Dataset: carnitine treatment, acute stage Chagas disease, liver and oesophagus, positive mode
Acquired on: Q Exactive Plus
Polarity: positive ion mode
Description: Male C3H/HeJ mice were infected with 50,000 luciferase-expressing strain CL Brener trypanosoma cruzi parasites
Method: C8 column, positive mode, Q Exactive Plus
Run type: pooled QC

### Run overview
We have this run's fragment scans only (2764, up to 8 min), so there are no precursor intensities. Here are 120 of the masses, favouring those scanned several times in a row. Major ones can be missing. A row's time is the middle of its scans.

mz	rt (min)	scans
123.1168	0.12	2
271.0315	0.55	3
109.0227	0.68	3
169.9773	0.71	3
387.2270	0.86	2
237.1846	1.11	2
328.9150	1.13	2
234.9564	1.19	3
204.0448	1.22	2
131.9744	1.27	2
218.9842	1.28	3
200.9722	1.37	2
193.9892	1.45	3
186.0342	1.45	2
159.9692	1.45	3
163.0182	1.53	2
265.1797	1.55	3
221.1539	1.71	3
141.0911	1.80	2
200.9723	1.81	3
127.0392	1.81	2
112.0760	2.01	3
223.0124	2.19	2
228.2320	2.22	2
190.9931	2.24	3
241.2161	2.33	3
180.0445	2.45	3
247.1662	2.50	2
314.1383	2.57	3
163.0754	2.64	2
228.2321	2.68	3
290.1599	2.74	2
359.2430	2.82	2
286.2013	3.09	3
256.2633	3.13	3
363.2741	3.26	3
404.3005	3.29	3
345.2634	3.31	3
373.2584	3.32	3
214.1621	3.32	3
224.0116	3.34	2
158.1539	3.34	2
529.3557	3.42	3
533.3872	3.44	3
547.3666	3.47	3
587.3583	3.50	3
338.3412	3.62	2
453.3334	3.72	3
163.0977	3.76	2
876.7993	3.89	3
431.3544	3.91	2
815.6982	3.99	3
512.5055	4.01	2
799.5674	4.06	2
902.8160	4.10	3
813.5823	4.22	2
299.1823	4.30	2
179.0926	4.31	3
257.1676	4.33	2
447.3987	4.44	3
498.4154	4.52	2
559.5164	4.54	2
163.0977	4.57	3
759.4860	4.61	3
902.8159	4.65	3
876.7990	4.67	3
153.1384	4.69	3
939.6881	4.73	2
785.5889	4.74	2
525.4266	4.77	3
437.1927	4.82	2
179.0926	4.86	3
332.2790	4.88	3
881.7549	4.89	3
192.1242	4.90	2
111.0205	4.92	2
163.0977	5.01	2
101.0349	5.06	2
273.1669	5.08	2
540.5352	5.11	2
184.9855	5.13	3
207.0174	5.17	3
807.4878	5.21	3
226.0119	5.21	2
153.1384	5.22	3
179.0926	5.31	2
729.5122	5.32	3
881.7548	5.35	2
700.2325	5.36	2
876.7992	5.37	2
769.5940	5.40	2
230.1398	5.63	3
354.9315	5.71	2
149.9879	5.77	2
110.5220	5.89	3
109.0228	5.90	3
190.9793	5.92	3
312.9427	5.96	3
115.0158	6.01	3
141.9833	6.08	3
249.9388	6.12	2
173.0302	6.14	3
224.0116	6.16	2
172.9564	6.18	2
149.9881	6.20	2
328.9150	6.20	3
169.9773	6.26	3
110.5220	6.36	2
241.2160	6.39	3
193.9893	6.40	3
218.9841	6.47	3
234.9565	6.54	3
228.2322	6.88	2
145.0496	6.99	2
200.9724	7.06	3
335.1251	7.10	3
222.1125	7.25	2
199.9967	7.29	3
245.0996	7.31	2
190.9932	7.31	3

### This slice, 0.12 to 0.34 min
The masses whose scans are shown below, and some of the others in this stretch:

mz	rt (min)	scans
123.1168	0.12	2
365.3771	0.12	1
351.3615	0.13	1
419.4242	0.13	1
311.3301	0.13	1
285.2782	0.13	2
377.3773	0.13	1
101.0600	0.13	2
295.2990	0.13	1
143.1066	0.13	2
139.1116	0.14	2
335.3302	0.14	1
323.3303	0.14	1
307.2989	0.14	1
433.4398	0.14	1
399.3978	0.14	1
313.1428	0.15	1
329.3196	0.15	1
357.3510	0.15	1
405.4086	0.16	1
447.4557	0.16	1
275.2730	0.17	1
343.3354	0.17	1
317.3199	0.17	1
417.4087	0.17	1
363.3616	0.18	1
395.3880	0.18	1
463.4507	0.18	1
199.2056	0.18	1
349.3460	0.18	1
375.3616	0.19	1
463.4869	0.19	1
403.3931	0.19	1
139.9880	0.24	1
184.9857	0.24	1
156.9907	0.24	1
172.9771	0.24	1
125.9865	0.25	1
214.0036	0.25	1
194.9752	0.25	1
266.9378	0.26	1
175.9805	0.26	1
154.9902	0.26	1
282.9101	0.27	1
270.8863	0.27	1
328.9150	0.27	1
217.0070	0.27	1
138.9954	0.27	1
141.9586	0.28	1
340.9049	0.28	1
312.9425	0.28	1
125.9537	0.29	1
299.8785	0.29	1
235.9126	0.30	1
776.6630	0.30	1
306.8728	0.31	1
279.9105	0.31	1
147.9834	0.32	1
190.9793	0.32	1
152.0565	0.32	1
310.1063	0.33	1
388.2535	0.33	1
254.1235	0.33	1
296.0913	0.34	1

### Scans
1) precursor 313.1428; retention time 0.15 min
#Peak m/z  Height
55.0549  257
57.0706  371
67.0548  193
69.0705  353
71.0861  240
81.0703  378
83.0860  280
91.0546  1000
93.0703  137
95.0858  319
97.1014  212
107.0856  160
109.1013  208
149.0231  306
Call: Composition C19H21O4+; not identified further. (p = 1.00).
Assigned peaks: 55.0549 C4H7+ | 57.0706 C4H9+ | 67.0548 C5H7+ | 69.0705 C5H9+ | 71.0861 C5H11+ | 81.0703 C6H9+ | 83.0860 C6H11+ | 91.0546 C7H7+ | 93.0703 C7H9+ | 95.0858 C7H11+ | 97.1014 C7H13+ | 107.0856 C8H11+ | 109.1013 C8H13+ | 149.0231 C8H5O3+ (C11H16O lost)

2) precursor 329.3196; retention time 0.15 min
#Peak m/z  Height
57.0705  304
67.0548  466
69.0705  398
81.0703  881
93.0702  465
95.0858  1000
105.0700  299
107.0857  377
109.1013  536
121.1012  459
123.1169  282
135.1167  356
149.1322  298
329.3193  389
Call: Composition C24H41+; not identified further. (p = 0.97).
Assigned peaks: 57.0705 C4H9+ | 67.0548 C5H7+ | 69.0705 C5H9+ | 81.0703 C6H9+ | 93.0702 C7H9+ | 95.0858 C7H11+ | 105.0700 C8H9+ | 107.0857 C8H11+ | 109.1013 C8H13+ | 121.1012 C9H13+ | 123.1169 C9H15+ | 135.1167 C10H15+ (C14H26 lost) | 149.1322 C11H17+ (C13H24 lost) | 329.3193 C24H41+ (precursor)

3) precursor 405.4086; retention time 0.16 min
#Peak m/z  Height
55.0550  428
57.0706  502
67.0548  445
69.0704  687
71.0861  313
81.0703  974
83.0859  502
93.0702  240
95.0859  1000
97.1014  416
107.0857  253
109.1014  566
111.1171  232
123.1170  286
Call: Composition C28H53O+; not identified further. (p = 0.95).
Assigned peaks: 55.0550 C4H7+ | 57.0706 C4H9+ | 67.0548 C5H7+ | 69.0704 C5H9+ | 71.0861 C5H11+ | 81.0703 C6H9+ | 83.0859 C6H11+ | 93.0702 C7H9+ | 95.0859 C7H11+ | 97.1014 C7H13+ | 107.0857 C8H11+ | 109.1014 C8H13+ | 111.1171 C8H15+ | 123.1170 C9H15+

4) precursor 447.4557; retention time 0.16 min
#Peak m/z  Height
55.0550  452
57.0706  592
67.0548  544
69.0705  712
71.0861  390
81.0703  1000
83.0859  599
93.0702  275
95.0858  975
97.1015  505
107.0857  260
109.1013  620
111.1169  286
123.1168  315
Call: Composition C31H59O+; not identified further. (p = 0.95).
Assigned peaks: 55.0550 C4H7+ | 57.0706 C4H9+ | 67.0548 C5H7+ | 69.0705 C5H9+ | 71.0861 C5H11+ | 81.0703 C6H9+ | 83.0859 C6H11+ | 93.0702 C7H9+ | 95.0858 C7H11+ | 97.1015 C7H13+ | 107.0857 C8H11+ | 109.1013 C8H13+ | 111.1169 C8H15+ | 123.1168 C9H15+

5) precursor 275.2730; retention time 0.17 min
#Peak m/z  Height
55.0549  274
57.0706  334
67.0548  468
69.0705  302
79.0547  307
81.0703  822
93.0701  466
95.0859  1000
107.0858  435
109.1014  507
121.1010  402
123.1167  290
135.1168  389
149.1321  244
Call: Precursor ion composition C20H35+; no structure assigned.
Assigned peaks: 55.0549 C4H7+ | 57.0706 C4H9+ | 67.0548 C5H7+ | 69.0705 C5H9+ | 79.0547 C6H7+ (C14H28 lost) | 81.0703 C6H9+ (C14H26 lost) | 93.0701 C7H9+ (C13H26 lost) | 95.0859 C7H11+ (C13H24 lost) | 107.0858 C8H11+ (C12H24 lost) | 109.1014 C8H13+ (C12H22 lost) | 121.1010 C9H13+ (C11H22 lost) | 123.1167 C9H15+ (C11H20 lost) | 135.1168 C10H15+ (C10H20 lost) | 149.1321 C11H17+ (C9H18 lost)

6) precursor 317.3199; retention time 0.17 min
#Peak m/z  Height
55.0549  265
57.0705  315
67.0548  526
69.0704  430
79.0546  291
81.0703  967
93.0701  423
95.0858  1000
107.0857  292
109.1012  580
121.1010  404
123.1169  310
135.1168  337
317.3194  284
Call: Ion formula probably C23H41+. (p = 0.81).
Assigned peaks: 55.0549 C4H7+ | 57.0705 C4H9+ | 67.0548 C5H7+ | 69.0704 C5H9+ | 79.0546 C6H7+ | 81.0703 C6H9+ | 93.0701 C7H9+ | 95.0858 C7H11+ | 107.0857 C8H11+ | 109.1012 C8H13+ | 121.1010 C9H13+ (C14H28 lost) | 123.1169 C9H15+ (C14H26 lost) | 135.1168 C10H15+ (C13H26 lost) | 317.3194 C23H41+ (precursor)

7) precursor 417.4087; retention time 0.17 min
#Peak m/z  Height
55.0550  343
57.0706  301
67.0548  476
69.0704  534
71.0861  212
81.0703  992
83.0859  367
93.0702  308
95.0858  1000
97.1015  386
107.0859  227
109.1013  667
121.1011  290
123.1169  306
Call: C29H53O+; most likely C29H52O as [M+H]+. No structure assigned. (p = 0.92).
Chance of each structure for C29H52O [M+H]+: CCC1(O)CCC2(C)C(CCC3C2CCC2(C)C(C(C)CCCC(C)C)CCC32)C1 (0.16) | Stigmastanol, CCC(CCC(C)C1CCC2C3CCC4CC(O)CCC4(C)C3CCC12C)C(C)C (0.11) | CC(C)CCCC(C)C1CCC2C3CCC4CC(CCO)CCC4(C)C3CCC12C (0.05) | something else (0.68)
Assigned peaks: 55.0550 C4H7+ | 57.0706 C4H9+ | 67.0548 C5H7+ | 69.0704 C5H9+ | 71.0861 C5H11+ | 81.0703 C6H9+ | 83.0859 C6H11+ | 93.0702 C7H9+ | 95.0858 C7H11+ | 97.1015 C7H13+ | 107.0859 C8H11+ | 109.1013 C8H13+ | 121.1011 C9H13+ | 123.1169 C9H15+

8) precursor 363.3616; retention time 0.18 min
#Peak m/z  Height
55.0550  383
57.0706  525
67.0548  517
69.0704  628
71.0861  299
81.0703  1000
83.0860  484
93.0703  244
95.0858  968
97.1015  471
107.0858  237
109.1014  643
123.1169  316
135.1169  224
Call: Composition C25H47O+; not identified further. (p = 0.93).
Assigned peaks: 55.0550 C4H7+ | 57.0706 C4H9+ | 67.0548 C5H7+ | 69.0704 C5H9+ | 71.0861 C5H11+ | 81.0703 C6H9+ | 83.0860 C6H11+ | 93.0703 C7H9+ | 95.0858 C7H11+ | 97.1015 C7H13+ | 107.0858 C8H11+ | 109.1014 C8H13+ | 123.1169 C9H15+ | 135.1169 C10H15+

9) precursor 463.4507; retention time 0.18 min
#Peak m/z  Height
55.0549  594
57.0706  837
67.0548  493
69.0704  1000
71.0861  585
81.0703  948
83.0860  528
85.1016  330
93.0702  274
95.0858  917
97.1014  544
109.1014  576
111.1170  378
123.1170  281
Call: Ion formula probably C31H59O2+. (p = 0.59).
Assigned peaks: 55.0549 C4H7+ | 57.0706 C4H9+ | 67.0548 C5H7+ | 69.0704 C5H9+ | 71.0861 C5H11+ | 81.0703 C6H9+ | 83.0860 C6H11+ | 85.1016 C6H13+ | 93.0702 C7H9+ | 95.0858 C7H11+ | 97.1014 C7H13+ | 109.1014 C8H13+ | 111.1170 C8H15+ | 123.1170 C9H15+

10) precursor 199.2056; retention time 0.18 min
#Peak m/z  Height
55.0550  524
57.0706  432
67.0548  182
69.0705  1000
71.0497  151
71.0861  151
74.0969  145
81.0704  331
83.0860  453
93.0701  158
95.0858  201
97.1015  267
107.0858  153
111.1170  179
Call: C13H27O+; most likely C13H26O as [M+H]+. No structure assigned. (p = 0.82).
Assigned peaks: 55.0550 C4H7+ (C9H20O lost) | 57.0706 C4H9+ (C9H18O lost) | 67.0548 C5H7+ | 69.0705 C5H9+ (C8H18O lost) | 71.0497 C4H7O+ (C9H20 lost) | 71.0861 C5H11+ (C8H16O lost) | 81.0704 C6H9+ | 83.0860 C6H11+ (C7H16O lost) | 95.0858 C7H11+ | 97.1015 C7H13+ (C6H14O lost) | 111.1170 C8H15+ (C5H12O lost)

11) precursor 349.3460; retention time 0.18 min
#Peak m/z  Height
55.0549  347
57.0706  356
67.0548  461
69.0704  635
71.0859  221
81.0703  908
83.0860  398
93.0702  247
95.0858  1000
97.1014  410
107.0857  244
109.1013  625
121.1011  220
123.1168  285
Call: A weak lead: FA 24:1, C24H46O2, [M+H-H2O]+. (p = 0.51).
Assigned peaks: 55.0549 C4H7+ | 57.0706 C4H9+ | 67.0548 C5H7+ | 69.0704 C5H9+ | 71.0859 C5H11+ | 81.0703 C6H9+ | 83.0860 C6H11+ | 93.0702 C7H9+ | 95.0858 C7H11+ | 97.1014 C7H13+ | 107.0857 C8H11+ | 109.1013 C8H13+ | 121.1011 C9H13+ | 123.1168 C9H15+

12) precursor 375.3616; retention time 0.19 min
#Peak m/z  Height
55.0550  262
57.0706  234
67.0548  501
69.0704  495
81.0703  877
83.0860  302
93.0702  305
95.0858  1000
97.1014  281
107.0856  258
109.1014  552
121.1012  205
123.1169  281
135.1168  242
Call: Composition C26H47O+; not identified further. (p = 0.93).
Assigned peaks: 55.0550 C4H7+ | 57.0706 C4H9+ | 67.0548 C5H7+ | 69.0704 C5H9+ | 81.0703 C6H9+ | 83.0860 C6H11+ | 93.0702 C7H9+ | 95.0858 C7H11+ | 97.1014 C7H13+ | 107.0856 C8H11+ | 109.1014 C8H13+ | 121.1012 C9H13+ | 123.1169 C9H15+ | 135.1168 C10H15+

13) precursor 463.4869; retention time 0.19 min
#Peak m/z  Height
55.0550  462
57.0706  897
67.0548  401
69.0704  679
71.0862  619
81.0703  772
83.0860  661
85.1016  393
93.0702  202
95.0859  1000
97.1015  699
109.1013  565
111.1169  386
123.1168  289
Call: Ion formula probably C32H63O+. (p = 0.59).
Chance of each structure for C32H62O [M+H]+: dotriaconta-6,25-dien-16-ol, CCCCCC=CCCCCCCCCC(O)CCCCCCCCC=CCCCCCC (0.05) | dotriaconta-7,25-dien-16-ol, CCCCCCC=CCCCCCCCCC(O)CCCCCCCC=CCCCCCC (0.04) | dotriacont-23-en-15-one, CCCCCCCCC=CCCCCCCCC(=O)CCCCCCCCCCCCCC (0.03) | something else (0.88)
Assigned peaks: 55.0550 C4H7+ | 57.0706 C4H9+ | 67.0548 C5H7+ | 69.0704 C5H9+ | 71.0862 C5H11+ | 81.0703 C6H9+ | 83.0860 C6H11+ | 85.1016 C6H13+ | 93.0702 C7H9+ | 95.0859 C7H11+ | 97.1015 C7H13+ | 109.1013 C8H13+ | 111.1169 C8H15+ | 123.1168 C9H15+

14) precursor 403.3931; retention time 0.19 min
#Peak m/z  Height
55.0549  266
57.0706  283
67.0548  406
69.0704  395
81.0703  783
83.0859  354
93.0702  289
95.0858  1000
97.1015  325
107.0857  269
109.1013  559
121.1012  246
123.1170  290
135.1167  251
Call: Composition C28H51O+; not identified further. (p = 1.00).
Chance of each structure for C28H50O [M+H]+: CCCCCCCCCCCCCCCCCCCCCC=CC=CC=CC=O (in silico) (0.08) | something else (0.92)
Assigned peaks: 55.0549 C4H7+ | 57.0706 C4H9+ | 67.0548 C5H7+ | 69.0704 C5H9+ | 81.0703 C6H9+ | 83.0859 C6H11+ | 93.0702 C7H9+ | 95.0858 C7H11+ | 97.1015 C7H13+ | 107.0857 C8H11+ | 109.1013 C8H13+ | 121.1012 C9H13+ | 123.1170 C9H15+ | 135.1167 C10H15+

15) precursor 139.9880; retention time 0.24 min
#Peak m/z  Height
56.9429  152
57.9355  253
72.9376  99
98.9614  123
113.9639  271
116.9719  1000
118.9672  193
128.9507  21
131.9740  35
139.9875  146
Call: Reads as inorganic or metal-containing ion. (p = 0.80)

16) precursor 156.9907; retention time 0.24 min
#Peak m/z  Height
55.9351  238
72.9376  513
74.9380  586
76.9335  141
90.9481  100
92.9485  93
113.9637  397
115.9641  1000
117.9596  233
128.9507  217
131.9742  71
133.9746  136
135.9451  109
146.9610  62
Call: Reads as inorganic or metal-containing ion. (p = 0.80)

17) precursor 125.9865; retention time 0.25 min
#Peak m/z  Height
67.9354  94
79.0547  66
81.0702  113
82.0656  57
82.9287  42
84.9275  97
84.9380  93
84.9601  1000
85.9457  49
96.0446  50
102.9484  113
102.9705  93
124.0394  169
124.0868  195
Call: No confident match or formula.

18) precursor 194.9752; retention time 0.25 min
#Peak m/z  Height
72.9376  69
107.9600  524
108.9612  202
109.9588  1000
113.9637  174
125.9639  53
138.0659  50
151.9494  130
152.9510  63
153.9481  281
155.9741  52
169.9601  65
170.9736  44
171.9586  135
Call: Reads as inorganic or metal-containing ion. (p = 0.80)

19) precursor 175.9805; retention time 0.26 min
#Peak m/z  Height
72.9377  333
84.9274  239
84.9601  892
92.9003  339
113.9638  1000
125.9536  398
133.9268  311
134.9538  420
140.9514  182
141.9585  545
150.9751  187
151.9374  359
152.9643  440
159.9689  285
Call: Reads as inorganic or metal-containing ion. (p = 0.65)

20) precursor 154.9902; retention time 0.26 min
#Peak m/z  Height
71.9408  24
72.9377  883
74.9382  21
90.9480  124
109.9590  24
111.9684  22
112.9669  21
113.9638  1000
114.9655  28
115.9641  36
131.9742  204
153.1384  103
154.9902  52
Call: Reads as inorganic or metal-containing ion. (p = 0.80)

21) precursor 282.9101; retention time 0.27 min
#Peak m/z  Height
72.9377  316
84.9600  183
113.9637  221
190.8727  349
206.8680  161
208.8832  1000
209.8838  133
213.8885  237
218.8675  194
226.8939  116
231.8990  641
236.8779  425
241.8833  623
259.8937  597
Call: Reads as inorganic or metal-containing ion. (p = 0.80)

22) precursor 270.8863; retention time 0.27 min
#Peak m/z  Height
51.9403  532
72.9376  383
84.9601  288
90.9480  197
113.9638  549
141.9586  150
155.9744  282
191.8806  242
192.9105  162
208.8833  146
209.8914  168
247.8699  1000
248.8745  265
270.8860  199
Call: Reads as inorganic or metal-containing ion. (p = 0.80)

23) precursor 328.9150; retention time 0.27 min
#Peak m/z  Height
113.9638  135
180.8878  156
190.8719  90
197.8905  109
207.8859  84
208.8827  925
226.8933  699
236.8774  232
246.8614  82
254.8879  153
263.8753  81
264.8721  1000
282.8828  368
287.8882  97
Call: Reads as inorganic or metal-containing ion. (p = 0.80)

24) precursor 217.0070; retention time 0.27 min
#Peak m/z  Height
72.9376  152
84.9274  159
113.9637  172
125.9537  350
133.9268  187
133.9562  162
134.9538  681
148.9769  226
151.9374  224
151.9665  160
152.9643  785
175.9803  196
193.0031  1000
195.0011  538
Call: Reads as inorganic or metal-containing ion. (p = 0.65)

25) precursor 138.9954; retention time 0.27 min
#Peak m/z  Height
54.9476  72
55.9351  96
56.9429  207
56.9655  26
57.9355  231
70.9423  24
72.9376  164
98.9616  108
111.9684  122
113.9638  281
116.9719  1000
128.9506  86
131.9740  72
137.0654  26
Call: Reads as inorganic or metal-containing ion. (p = 0.80)

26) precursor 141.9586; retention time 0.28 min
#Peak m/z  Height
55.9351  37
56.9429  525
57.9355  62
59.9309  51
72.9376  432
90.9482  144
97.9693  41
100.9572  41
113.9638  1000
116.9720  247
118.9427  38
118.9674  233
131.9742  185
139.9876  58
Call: Reads as inorganic or metal-containing ion. (p = 0.80)

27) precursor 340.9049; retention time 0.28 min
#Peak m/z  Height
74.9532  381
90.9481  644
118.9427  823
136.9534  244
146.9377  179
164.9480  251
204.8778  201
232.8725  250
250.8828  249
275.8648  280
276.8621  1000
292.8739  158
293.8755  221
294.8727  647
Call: Reads as inorganic or metal-containing ion. (p = 0.80)

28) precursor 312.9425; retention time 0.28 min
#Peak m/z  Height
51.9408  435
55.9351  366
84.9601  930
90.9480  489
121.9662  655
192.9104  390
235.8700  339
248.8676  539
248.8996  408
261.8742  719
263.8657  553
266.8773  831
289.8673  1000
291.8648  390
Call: Reads as inorganic or metal-containing ion. (p = 0.65)

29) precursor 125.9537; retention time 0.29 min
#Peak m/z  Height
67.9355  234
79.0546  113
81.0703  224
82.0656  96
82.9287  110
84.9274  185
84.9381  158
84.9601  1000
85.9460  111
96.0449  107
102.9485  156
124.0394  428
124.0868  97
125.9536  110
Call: Unknown.

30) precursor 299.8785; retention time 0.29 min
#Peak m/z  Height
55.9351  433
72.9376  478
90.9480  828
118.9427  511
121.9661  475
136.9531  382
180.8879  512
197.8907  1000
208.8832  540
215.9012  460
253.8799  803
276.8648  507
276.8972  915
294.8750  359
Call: Reads as inorganic or metal-containing ion. (p = 0.80)

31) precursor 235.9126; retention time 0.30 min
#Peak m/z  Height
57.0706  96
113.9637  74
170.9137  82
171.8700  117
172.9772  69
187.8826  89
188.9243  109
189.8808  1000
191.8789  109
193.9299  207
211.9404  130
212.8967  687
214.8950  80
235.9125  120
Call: Reads as inorganic or metal-containing ion. (p = 0.65)

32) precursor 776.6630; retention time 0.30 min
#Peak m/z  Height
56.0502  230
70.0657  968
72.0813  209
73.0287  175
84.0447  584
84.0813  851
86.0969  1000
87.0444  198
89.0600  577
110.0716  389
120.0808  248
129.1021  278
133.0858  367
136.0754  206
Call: By mass alone: 133.0858 C6H13O3+, 129.1021 C6H13N2O+, 120.0808 C8H10N+, 89.0600 C4H9O2+, 87.0444 C4H7O2+, 86.0969 C5H12N+, 84.0813 C5H10N+, 84.0447 C4H6NO+, 73.0287 C3H5O2+, 72.0813 C4H10N+, 70.0657 C4H8N+, 56.0502 C3H6N+. Possible markers: 133.0858 (polyethylene glycol unit), 120.0808 (phenylalanine immonium), 89.0600 (polyethylene glycol unit).

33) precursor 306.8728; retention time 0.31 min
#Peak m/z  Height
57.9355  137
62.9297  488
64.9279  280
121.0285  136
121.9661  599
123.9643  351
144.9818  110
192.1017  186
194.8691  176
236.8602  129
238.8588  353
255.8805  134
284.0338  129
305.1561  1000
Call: Reads as inorganic or metal-containing ion. (p = 0.65)

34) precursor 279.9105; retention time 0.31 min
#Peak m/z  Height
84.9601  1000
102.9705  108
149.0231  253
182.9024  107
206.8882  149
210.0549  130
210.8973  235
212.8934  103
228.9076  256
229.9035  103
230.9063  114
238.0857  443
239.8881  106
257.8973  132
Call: Reads as inorganic or metal-containing ion. (p = 0.65)

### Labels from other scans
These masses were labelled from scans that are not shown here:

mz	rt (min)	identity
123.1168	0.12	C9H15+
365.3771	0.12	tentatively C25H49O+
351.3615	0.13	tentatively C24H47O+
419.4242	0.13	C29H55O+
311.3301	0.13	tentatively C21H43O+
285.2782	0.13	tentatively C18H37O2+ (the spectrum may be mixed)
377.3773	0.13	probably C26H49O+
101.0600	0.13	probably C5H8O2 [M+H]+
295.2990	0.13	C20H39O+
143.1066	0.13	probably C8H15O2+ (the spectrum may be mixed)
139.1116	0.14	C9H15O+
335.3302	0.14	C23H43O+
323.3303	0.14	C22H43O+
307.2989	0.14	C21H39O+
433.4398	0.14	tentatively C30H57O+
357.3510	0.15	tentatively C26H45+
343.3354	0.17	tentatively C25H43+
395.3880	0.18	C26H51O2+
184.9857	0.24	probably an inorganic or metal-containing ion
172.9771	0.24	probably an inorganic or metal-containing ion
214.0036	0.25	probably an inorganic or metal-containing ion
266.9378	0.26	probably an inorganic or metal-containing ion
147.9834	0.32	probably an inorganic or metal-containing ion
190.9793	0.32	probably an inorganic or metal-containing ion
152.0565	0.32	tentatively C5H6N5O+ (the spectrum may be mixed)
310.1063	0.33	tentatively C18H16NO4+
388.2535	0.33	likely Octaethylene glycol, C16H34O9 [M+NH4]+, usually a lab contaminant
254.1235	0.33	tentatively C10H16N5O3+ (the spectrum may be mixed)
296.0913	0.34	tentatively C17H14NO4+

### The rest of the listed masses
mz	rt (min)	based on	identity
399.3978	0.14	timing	probably [M+H-H2O]+ of the molecule that gives 417.4087 (C29H52O)
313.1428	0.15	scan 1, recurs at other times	C19H21O4+ (perhaps background, or a peak's tail)
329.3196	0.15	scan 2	C24H41+
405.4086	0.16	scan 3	C28H53O+
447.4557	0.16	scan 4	C31H59O+
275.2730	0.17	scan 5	C20H35+
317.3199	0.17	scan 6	tentatively C23H41+
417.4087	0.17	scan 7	probably C29H52O [M+H]+
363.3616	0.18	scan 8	C25H47O+
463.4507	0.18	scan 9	tentatively C31H59O2+
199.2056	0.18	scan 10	probably C13H26O [M+H]+
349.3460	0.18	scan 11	tentatively FA 24:1, C24H46O2 [M+H-H2O]+
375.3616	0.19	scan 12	C26H47O+
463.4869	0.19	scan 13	tentatively C32H63O+
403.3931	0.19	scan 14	C28H51O+
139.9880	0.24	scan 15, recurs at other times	probably an inorganic or metal-containing ion (perhaps background, or a peak's tail)
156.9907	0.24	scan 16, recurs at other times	probably an inorganic or metal-containing ion (perhaps background, or a peak's tail)
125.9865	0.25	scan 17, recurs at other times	unknown (perhaps background, or a peak's tail)
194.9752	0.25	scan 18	probably an inorganic or metal-containing ion
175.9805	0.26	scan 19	probably an inorganic or metal-containing ion
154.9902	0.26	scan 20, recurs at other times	probably an inorganic or metal-containing ion (perhaps background, or a peak's tail)
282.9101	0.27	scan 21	probably an inorganic or metal-containing ion
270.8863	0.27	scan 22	probably an inorganic or metal-containing ion
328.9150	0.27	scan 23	probably an inorganic or metal-containing ion
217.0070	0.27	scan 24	probably an inorganic or metal-containing ion
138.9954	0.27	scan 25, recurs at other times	probably an inorganic or metal-containing ion (perhaps background, or a peak's tail)
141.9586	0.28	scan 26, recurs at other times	probably an inorganic or metal-containing ion (perhaps background, or a peak's tail)
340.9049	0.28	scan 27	probably an inorganic or metal-containing ion
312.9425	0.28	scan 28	probably an inorganic or metal-containing ion
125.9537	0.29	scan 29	unknown
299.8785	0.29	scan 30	probably an inorganic or metal-containing ion
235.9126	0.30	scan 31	probably an inorganic or metal-containing ion
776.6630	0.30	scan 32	unknown
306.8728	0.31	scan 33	probably an inorganic or metal-containing ion
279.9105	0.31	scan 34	probably an inorganic or metal-containing ion

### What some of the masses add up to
- At 0.17 min, 2 masses probably come from one molecule, C29H52O: 417.4087 [M+H]+ and 399.3978 [M+H-H2O]+.